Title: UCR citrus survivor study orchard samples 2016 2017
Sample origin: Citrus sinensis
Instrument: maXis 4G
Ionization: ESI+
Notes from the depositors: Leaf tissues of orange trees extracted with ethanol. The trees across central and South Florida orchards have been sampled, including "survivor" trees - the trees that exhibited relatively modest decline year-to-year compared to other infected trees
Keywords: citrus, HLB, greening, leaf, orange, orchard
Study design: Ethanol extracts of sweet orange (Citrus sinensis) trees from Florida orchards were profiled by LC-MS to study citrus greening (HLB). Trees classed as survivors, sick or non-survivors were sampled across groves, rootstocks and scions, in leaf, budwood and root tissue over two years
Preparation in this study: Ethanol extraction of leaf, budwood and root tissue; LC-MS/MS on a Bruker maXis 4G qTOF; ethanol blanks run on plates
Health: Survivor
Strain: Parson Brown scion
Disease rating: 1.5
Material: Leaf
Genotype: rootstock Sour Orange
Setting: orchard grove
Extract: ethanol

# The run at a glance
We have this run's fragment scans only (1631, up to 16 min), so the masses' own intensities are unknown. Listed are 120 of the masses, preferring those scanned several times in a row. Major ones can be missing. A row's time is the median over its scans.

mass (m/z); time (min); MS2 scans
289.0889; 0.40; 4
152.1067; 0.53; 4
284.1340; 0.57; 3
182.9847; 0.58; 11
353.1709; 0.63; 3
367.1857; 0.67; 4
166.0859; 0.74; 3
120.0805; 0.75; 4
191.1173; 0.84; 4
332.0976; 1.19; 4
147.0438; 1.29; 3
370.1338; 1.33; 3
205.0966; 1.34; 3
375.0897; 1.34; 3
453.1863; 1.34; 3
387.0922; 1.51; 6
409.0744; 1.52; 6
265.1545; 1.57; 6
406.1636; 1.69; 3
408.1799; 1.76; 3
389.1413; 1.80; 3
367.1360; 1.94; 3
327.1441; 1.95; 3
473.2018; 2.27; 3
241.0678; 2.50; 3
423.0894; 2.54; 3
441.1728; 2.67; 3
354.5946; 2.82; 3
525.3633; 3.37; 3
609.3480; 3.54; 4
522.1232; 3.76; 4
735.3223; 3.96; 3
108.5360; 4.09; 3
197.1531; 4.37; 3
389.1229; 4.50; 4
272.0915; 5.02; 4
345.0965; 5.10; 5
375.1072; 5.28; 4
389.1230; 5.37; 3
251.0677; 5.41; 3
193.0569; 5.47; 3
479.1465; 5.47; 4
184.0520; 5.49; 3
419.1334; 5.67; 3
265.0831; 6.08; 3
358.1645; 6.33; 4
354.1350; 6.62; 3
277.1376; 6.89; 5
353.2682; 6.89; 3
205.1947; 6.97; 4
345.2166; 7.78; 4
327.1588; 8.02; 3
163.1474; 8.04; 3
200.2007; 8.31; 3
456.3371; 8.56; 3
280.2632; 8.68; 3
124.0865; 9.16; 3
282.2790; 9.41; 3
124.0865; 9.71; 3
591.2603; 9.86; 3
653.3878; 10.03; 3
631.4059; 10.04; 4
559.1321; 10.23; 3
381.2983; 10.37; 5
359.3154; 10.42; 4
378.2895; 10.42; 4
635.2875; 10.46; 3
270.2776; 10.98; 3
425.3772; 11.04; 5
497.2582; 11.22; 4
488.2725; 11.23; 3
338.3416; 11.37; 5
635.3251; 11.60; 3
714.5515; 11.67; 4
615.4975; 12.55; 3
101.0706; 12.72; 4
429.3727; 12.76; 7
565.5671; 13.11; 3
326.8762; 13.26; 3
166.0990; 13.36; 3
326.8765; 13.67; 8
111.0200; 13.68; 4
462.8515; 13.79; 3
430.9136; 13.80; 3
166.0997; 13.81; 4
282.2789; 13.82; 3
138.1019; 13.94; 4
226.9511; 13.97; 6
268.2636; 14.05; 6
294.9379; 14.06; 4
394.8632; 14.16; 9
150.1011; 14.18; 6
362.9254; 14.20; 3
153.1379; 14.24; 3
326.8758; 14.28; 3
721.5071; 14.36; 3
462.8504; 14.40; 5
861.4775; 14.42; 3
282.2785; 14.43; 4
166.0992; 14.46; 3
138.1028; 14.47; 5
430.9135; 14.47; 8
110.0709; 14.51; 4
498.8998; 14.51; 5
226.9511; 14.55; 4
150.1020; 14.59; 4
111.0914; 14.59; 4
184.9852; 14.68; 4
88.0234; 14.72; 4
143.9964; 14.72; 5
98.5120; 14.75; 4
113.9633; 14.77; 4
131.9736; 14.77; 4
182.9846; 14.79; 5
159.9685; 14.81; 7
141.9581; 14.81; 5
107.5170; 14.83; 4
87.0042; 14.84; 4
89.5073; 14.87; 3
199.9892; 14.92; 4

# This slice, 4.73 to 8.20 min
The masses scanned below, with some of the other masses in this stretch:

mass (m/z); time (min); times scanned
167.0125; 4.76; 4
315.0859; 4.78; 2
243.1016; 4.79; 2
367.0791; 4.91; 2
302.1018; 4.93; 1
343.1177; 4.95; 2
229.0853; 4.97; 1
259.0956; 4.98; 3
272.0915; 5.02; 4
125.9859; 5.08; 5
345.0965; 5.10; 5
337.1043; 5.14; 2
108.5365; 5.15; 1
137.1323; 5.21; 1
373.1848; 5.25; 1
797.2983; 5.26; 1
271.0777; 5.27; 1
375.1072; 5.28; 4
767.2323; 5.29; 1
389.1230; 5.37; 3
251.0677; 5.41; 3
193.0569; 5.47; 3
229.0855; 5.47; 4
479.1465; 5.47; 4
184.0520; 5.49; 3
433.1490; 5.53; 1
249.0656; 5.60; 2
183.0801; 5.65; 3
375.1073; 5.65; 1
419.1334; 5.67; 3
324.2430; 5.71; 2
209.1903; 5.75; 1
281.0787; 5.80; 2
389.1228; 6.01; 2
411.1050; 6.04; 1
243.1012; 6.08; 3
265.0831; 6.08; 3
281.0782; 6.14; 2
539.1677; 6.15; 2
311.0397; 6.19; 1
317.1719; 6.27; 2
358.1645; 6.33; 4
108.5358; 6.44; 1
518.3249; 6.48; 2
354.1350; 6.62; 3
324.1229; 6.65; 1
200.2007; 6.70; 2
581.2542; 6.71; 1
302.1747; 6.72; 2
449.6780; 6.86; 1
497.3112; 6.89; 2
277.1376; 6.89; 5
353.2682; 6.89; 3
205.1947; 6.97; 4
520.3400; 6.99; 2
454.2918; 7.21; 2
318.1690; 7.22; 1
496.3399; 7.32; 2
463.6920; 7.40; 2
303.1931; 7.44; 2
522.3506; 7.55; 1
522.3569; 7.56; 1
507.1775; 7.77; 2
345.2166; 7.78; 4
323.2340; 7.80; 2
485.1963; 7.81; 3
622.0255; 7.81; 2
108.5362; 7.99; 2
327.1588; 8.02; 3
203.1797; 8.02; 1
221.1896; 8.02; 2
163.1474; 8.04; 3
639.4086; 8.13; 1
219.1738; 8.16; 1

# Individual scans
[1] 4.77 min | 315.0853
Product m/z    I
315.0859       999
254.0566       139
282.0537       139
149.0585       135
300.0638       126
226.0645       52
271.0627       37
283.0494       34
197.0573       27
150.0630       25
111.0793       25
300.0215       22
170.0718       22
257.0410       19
C17H15O6+; most likely C17H14O6 as [M+H]+. No structure assigned. Estimated probability 0.84.
Assigned peaks: 149.0585 = C9H9O2+ loss of C8H6O4 | 315.0859 = C17H15O6+ precursor

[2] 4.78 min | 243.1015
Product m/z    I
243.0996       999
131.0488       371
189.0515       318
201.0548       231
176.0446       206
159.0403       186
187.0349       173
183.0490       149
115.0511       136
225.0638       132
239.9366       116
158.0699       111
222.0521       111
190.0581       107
C15H15O3+; most likely C15H14O3 as [M+H]+. No structure assigned. Some main peaks are unassigned, so the spectrum may be mixed.

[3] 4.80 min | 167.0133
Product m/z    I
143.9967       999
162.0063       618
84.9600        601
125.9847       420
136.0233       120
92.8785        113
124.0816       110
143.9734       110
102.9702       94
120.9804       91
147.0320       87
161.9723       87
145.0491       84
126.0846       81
Likely calcium adduct ion: CaC5H7N2O2+. Estimated probability 0.86.

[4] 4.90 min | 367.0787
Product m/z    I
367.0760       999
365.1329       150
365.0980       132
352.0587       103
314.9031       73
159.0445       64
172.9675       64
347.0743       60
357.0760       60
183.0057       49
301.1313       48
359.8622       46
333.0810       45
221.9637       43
Ion formula probably C18H16NaO7+.

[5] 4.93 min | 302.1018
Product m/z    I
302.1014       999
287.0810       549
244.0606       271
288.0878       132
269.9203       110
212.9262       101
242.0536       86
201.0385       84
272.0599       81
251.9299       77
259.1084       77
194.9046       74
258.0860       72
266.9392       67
Composition C16H16NO5+; not identified further. A better scan would help confirm this.

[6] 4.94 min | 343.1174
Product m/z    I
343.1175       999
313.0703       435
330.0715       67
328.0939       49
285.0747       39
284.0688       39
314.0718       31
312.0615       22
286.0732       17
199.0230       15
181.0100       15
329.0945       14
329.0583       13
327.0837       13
[M+H]+ of C19H18O6: 6-Demethoxytangeretin, COc1ccc(-c2cc(=O)c3c(OC)cc(OC)c(OC)c3o2)cc1, or an isomer much like it. Estimated probability 0.90.
Assigned peaks: 285.0747 = C16H13O5+ loss of C3H6O | 313.0703 = C17H13O6+ loss of C2H6 | 343.1175 = C19H19O6+ precursor
Ranked candidates for C19H18O6 [M+H]+: 6-Demethoxytangeretin, COc1ccc(-c2cc(=O)c3c(OC)cc(OC)c(OC)c3o2)cc1 25% | Scutellarein tetramethyl ether, COc1ccc(-c2cc(=O)c3c(OC)c(OC)c(OC)cc3o2)cc1 8% | something else 67%

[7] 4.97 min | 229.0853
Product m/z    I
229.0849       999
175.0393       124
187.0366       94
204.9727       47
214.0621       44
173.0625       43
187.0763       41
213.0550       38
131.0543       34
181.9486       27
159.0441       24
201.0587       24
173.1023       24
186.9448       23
C14H13O3+; most likely C14H12O3 as [M+H]+. No structure assigned.

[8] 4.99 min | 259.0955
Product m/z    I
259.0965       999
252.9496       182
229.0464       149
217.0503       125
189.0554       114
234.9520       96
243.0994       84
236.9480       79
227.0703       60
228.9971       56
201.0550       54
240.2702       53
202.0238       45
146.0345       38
Ion formula probably C15H15O4+.

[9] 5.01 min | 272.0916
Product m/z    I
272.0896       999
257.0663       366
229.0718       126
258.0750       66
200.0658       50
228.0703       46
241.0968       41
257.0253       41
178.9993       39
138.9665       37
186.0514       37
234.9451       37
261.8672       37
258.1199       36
C15H14NO4+; most likely C15H13NO4 as [M+H]+. No structure assigned. Estimated probability 0.84.
Assigned peaks: 258.0750 = C14H12NO4+ loss of CH2 | 272.0896 = C15H14NO4+ precursor

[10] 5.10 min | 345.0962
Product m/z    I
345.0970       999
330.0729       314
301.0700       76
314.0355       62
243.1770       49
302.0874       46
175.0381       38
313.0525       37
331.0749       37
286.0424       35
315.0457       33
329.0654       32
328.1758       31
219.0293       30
C18H17O7+; most likely C18H16O7 as [M+H]+. No structure assigned. Estimated probability 0.80.
Assigned peaks: 175.0381 = C10H7O3+ loss of C8H10O4 | 219.0293 = C11H7O5+ loss of C7H10O2 | 301.0700 = C16H13O6+ loss of C2H4O | 329.0654 = C17H13O7+ loss of CH4 | 345.0970 = C18H17O7+ precursor
Ranked candidates for C18H16O7 [M+H]+: Cirsilineol, COc1cc(-c2cc(=O)c3c(O)c(OC)c(OC)cc3o2)ccc1O 7% | COc1cc(O)c2c(=O)c(C)c(-c3ccc(O)c(O)c3)oc2c1OC 4% | something else 89%

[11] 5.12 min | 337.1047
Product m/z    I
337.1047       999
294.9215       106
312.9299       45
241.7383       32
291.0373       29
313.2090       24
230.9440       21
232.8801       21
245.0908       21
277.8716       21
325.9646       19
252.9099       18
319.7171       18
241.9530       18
Ion formula probably C18H18NaO5+. This ion alone may not settle the call.

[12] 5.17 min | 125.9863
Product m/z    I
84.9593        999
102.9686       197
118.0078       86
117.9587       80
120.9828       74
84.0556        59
Likely calcium adduct ion: CaC3H4NO2+. Estimated probability 0.65.

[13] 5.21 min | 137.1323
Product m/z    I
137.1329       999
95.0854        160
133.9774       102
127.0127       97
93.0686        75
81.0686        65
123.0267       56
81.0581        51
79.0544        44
Composition C10H17+; not identified further. Estimated probability 1.00.
Assigned peaks: 79.0544 = C6H7+ loss of C4H10 | 81.0686 = C6H9+ loss of C4H8 | 93.0686 = C7H9+ loss of C3H8 | 95.0854 = C7H11+ loss of C3H6 | 137.1329 = C10H17+ precursor

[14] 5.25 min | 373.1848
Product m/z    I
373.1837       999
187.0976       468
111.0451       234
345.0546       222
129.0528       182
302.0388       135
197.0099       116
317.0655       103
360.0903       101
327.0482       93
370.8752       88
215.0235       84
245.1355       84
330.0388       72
Composition C18H29O8+; not identified further. A better scan would help confirm this.

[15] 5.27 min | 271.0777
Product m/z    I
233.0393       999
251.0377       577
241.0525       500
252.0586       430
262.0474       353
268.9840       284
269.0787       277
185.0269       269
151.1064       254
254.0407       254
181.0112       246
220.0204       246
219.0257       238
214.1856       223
Low-mass fragments fit 151.1064 C5H15N2O3+.

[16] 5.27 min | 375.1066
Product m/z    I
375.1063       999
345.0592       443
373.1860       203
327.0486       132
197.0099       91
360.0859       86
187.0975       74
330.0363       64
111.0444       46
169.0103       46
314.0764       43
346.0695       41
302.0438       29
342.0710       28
[M+H]+ of C19H18O8; a weak lead is Gardenin D, COc1ccc(-c2cc(=O)c3c(O)c(OC)c(OC)c(OC)c3o2)cc1O or something close to it. Estimated probability 0.51. Class: Flavonoids.
Assigned peaks: 111.0444 = C6H7O2+ | 327.0486 = C17H11O7+ | 345.0592 = C17H13O8+ loss of C2H6 | 375.1063 = C19H19O8+ precursor

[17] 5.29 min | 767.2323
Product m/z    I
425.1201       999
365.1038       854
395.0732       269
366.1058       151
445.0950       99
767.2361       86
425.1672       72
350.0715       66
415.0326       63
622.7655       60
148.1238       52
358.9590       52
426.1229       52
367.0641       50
Composition C40H40NaO14+; not identified further. Estimated probability 0.96.
Assigned peaks: 425.1672 = C17H29O12+ | 767.2361 = C40H40NaO14+ precursor
Ranked candidates for C20H20O7 [2M+Na]+: Tangeritin, COc1ccc(-c2cc(=O)c3c(OC)c(OC)c(OC)c(OC)c3o2)cc1 17% | something else 83%

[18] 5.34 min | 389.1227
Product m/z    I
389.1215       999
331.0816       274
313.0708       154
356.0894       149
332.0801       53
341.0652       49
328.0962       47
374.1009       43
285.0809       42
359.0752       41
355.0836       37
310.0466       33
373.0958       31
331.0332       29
[M+H]+ of C20H20O8: Artemetin, COc1ccc(-c2oc3cc(OC)c(OC)c(O)c3c(=O)c2OC)cc1OC, or an isomer much like it. Estimated probability 0.95. Class: Flavonoids.
Assigned peaks: 313.0708 = C17H13O6+ loss of C3H8O2 | 331.0816 = C17H15O7+ loss of C3H6O | 341.0652 = C18H13O7+ | 355.0836 = C19H15O7+ | 359.0752 = C18H15O8+ loss of C2H6 | 389.1215 = C20H21O8+ precursor
Ranked candidates for C20H20O8 [M+H]+: Artemetin, COc1ccc(-c2oc3cc(OC)c(OC)c(O)c3c(=O)c2OC)cc1OC 21% | something else 79%

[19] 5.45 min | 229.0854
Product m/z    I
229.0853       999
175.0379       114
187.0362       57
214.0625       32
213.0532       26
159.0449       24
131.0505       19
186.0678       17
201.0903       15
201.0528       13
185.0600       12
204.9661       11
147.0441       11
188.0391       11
C14H13O3+; most likely C14H12O3 as [M+H]+. No structure assigned. Estimated probability 0.96.
Assigned peaks: 147.0441 = C9H7O2+ loss of C5H6O | 159.0449 = C10H7O2+ loss of C4H6O | 175.0379 = C10H7O3+ loss of C4H6 | 185.0600 = C12H9O2+ loss of C2H4O | 201.0528 = C12H9O3+ loss of C2H4 | 201.0903 = C13H13O2+ loss of CO | 213.0532 = C13H9O3+ loss of CH4 | 229.0853 = C14H13O3+ precursor
Ranked candidates for C14H12O3 [M+H]+: Seselin, CC1(C)C=Cc2c(ccc3ccc(=O)oc23)O1 19% | Xanthyletin, CC1(C)C=Cc2cc3ccc(=O)oc3cc2O1 11% | something else 70%

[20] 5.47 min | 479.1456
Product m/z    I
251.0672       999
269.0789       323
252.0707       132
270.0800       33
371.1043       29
Composition C28H24NaO6+; not identified further. Estimated probability 0.99. Class: Coumarins and derivatives.
Assigned peaks: 251.0672 = C14H12NaO3+

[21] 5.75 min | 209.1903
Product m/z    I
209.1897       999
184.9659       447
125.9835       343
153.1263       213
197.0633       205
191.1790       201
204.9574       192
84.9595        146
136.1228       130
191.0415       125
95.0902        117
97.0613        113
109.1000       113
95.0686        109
Ion formula probably C14H25O+. Some main peaks are unassigned, so the spectrum may be mixed.

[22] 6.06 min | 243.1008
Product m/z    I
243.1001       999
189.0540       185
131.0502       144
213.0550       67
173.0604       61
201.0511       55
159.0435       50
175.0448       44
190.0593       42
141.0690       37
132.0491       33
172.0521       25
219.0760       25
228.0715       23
Composition C15H15O3+; not identified further. Estimated probability 0.99.
Assigned peaks: 131.0502 = C9H7O+ loss of C6H8O2 | 141.0690 = C11H9+ loss of C4H6O3 | 159.0435 = C10H7O2+ loss of C5H8O | 173.0604 = C11H9O2+ loss of C4H6O | 189.0540 = C11H9O3+ loss of C4H6 | 213.0550 = C13H9O3+ loss of C2H6 | 243.1001 = C15H15O3+ precursor

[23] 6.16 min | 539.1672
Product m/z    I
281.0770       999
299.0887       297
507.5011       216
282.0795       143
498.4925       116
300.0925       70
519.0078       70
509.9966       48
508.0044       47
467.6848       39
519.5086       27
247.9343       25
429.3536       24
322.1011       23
Ion formula probably C30H28NaO8+. A better scan would help confirm this. Estimated probability 0.89.
Assigned peaks: 281.0770 = C15H14NaO4+

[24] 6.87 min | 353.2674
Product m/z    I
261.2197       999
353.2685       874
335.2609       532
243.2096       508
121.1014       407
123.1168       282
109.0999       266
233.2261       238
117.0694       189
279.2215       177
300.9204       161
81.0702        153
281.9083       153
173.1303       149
Composition C21H37O4+; not identified further. Estimated probability 0.98.
Assigned peaks: 81.0702 = C6H9+ | 109.0999 = C8H13+ | 117.0694 = C9H9+ | 121.1014 = C9H13+ | 123.1168 = C9H15+ | 233.2261 = C17H29+ loss of C4H8O4 | 243.2096 = C18H27+ | 261.2197 = C18H29O+ loss of C3H8O3 | 353.2685 = C21H37O4+ precursor

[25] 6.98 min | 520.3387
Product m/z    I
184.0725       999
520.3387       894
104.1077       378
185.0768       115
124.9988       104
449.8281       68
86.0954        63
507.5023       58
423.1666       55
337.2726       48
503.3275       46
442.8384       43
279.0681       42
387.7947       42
[M+H]+ of LPC 18:2, C26H50NO7P (rule-based lipid annotation).
Assigned peaks: 86.0954 = C5H12N+ | 104.1077 = C5H14NO+ | 124.9988 = C2H6O4P+ | 184.0725 = C5H15NO4P+ | 337.2726 = C21H37O3+ loss of C5H14NO4P | 520.3387 = C26H51NO7P+ precursor

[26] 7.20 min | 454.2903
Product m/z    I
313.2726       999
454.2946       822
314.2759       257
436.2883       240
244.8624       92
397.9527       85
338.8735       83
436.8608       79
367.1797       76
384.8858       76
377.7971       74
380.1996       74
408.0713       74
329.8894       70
LPE 16:0, C21H44NO7P, [M+H]+; lysophosphatidylethanolamine by its class-specific fragments.
Assigned peaks: 313.2726 = C19H37O3+ loss of C2H8NO4P | 454.2946 = C21H45NO7P+ precursor

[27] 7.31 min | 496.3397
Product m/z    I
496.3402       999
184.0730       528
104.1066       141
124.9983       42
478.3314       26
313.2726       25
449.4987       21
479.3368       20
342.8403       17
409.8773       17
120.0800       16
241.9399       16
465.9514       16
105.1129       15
Fragments are those of a lysophosphatidylcholine. Mass fits LPC 16:0, C24H50NO7P, as [M+H]+.
Assigned peaks: 104.1066 = C5H14NO+ | 124.9983 = C2H6O4P+ | 184.0730 = C5H15NO4P+ | 313.2726 = C19H37O3+ loss of C5H14NO4P | 478.3314 = C24H49NO6P+ loss of H2O | 496.3402 = C24H51NO7P+ precursor

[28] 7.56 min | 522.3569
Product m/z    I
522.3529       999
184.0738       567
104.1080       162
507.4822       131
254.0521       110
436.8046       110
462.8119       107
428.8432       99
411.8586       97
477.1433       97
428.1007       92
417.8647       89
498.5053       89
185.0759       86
[M+H]+ of LPC 18:1, C26H52NO7P (rule-based lipid annotation).
Assigned peaks: 104.1080 = C5H14NO+ | 522.3529 = C26H53NO7P+ precursor

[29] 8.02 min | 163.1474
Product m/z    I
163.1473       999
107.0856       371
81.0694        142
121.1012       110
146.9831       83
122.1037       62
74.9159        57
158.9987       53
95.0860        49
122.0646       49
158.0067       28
Composition C12H19+; not identified further. Estimated probability 1.00.
Assigned peaks: 81.0694 = C6H9+ loss of C6H10 | 95.0860 = C7H11+ loss of C5H8 | 107.0856 = C8H11+ loss of C4H8 | 121.1012 = C9H13+ loss of C3H6 | 163.1473 = C12H19+ precursor

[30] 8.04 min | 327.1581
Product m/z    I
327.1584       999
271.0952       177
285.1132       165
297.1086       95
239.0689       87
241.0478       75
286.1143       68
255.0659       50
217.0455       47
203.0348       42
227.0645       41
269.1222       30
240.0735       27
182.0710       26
C20H23O4+; most likely C20H22O4 as [M+H]+. No structure assigned. Estimated probability 0.94.
Assigned peaks: 203.0348 = C11H7O4+ loss of C9H16 | 239.0689 = C15H11O3+ loss of C5H12O | 241.0478 = C14H9O4+ loss of C6H14 | 255.0659 = C15H11O4+ loss of C5H12 | 271.0952 = C16H15O4+ loss of C4H8 | 285.1132 = C17H17O4+ loss of C3H6 | 327.1584 = C20H23O4+ precursor
Ranked candidates for C20H22O4 [M+H]+: Dentatin, C=CC(C)(C)c1c2c(c(OC)c3ccc(=O)oc13)C=CC(C)(C)O2 22% | C=CC(C)(C)c1c(OC)c2c(c3ccc(=O)oc13)OC(C)(C)C=C2 17% | something else 61%

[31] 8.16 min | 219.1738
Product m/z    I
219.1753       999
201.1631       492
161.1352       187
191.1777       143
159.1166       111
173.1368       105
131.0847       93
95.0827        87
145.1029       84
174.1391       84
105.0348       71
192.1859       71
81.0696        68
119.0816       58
Composition C15H23O+; not identified further. Estimated probability 1.00.
Assigned peaks: 81.0696 = C6H9+ loss of C9H14O | 105.0348 = C7H5O+ loss of C8H18 | 131.0847 = C10H11+ loss of C5H12O | 159.1166 = C12H15+ loss of C3H8O | 191.1777 = C14H23+ loss of CO | 201.1631 = C15H21+ loss of H2O | 219.1753 = C15H23O+ precursor

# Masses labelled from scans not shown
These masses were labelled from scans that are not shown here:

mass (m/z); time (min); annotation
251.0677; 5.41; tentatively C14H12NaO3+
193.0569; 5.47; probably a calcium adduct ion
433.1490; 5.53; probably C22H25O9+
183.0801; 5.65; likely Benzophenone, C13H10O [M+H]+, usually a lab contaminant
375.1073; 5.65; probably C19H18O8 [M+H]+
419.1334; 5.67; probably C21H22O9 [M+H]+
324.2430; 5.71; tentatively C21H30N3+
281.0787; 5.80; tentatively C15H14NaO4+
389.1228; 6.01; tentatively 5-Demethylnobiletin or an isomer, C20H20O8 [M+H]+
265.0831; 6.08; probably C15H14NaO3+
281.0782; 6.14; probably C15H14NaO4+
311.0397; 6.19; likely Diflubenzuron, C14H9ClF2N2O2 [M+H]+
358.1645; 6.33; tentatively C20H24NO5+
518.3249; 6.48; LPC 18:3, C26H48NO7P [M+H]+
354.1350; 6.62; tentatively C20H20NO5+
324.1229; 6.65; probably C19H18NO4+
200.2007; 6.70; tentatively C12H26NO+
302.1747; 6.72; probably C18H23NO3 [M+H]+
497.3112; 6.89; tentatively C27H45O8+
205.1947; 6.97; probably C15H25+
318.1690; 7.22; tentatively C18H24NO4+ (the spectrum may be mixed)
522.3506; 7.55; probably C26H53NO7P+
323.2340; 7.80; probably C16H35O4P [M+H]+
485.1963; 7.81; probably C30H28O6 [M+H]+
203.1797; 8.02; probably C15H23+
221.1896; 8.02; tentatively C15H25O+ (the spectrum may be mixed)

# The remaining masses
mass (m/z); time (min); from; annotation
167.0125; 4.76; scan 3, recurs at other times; probably a calcium adduct ion (perhaps background, or a peak's tail)
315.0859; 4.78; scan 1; probably C17H14O6 [M+H]+
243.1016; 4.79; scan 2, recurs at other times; probably C15H14O3 [M+H]+ (the spectrum may be mixed) (perhaps background, or a peak's tail)
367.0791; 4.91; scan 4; tentatively C18H16NaO7+
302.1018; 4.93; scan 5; probably C16H16NO5+
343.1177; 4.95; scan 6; 6-Demethoxytangeretin or an isomer, C19H18O6 [M+H]+
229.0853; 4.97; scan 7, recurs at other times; probably C14H12O3 [M+H]+ (perhaps background, or a peak's tail)
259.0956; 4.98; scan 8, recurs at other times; tentatively C15H15O4+ (perhaps background, or a peak's tail)
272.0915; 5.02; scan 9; probably C15H13NO4 [M+H]+
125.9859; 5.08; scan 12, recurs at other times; probably a calcium adduct ion (perhaps background, or a peak's tail)
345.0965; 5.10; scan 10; probably C18H16O7 [M+H]+
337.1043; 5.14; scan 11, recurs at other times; tentatively C18H18NaO5+ (perhaps background, or a peak's tail)
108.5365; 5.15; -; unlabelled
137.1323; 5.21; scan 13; C10H17+
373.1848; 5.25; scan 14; probably C18H29O8+
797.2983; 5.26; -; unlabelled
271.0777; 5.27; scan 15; unlabelled
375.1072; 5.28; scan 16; tentatively Gardenin D or an isomer, C19H18O8 [M+H]+
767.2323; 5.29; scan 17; C40H40NaO14+
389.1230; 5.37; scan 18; Artemetin or an isomer, C20H20O8 [M+H]+
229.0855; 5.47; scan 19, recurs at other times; probably C14H12O3 [M+H]+ (perhaps background, or a peak's tail)
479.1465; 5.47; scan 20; C28H24NaO6+
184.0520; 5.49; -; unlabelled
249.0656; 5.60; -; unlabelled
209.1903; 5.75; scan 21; tentatively C14H25O+ (the spectrum may be mixed)
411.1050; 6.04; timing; probably [M+Na]+ of the molecule that gives 389.1228 (tentatively 5-Demethylnobiletin or an isomer)
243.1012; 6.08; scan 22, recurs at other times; C15H15O3+ (perhaps background, or a peak's tail)
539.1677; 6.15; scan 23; tentatively C30H28NaO8+
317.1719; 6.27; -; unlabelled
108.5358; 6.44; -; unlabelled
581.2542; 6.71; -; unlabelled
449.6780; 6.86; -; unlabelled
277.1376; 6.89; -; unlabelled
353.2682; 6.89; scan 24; C21H37O4+
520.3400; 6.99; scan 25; LPC 18:2, C26H50NO7P [M+H]+
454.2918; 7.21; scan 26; LPE 16:0, C21H44NO7P [M+H]+
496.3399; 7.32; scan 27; LPC 16:0, C24H50NO7P [M+H]+
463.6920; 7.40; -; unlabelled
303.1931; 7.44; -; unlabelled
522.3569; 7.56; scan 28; LPC 18:1, C26H52NO7P [M+H]+
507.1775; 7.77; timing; probably [M+Na]+ of the molecule that gives 485.1963 (C30H28O6)
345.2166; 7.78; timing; probably [M+Na]+ of the molecule that gives 323.2340 (C16H35O4P)
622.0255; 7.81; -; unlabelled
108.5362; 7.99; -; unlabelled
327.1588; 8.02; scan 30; probably C20H22O4 [M+H]+
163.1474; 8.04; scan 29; C12H19+
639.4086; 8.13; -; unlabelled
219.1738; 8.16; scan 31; C15H23O+

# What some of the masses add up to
- At 6.01 min, 2 masses probably come from one molecule, tentatively 5-Demethylnobiletin or an isomer (C20H20O8): 389.1228 [M+H]+ and 411.1050 [M+Na]+.
- At 7.80 min, 2 masses probably come from one molecule, C16H35O4P: 323.2340 [M+H]+ and 345.2166 [M+Na]+.
- At 7.81 min, 2 masses probably come from one molecule, C30H28O6: 485.1963 [M+H]+ and 507.1775 [M+Na]+.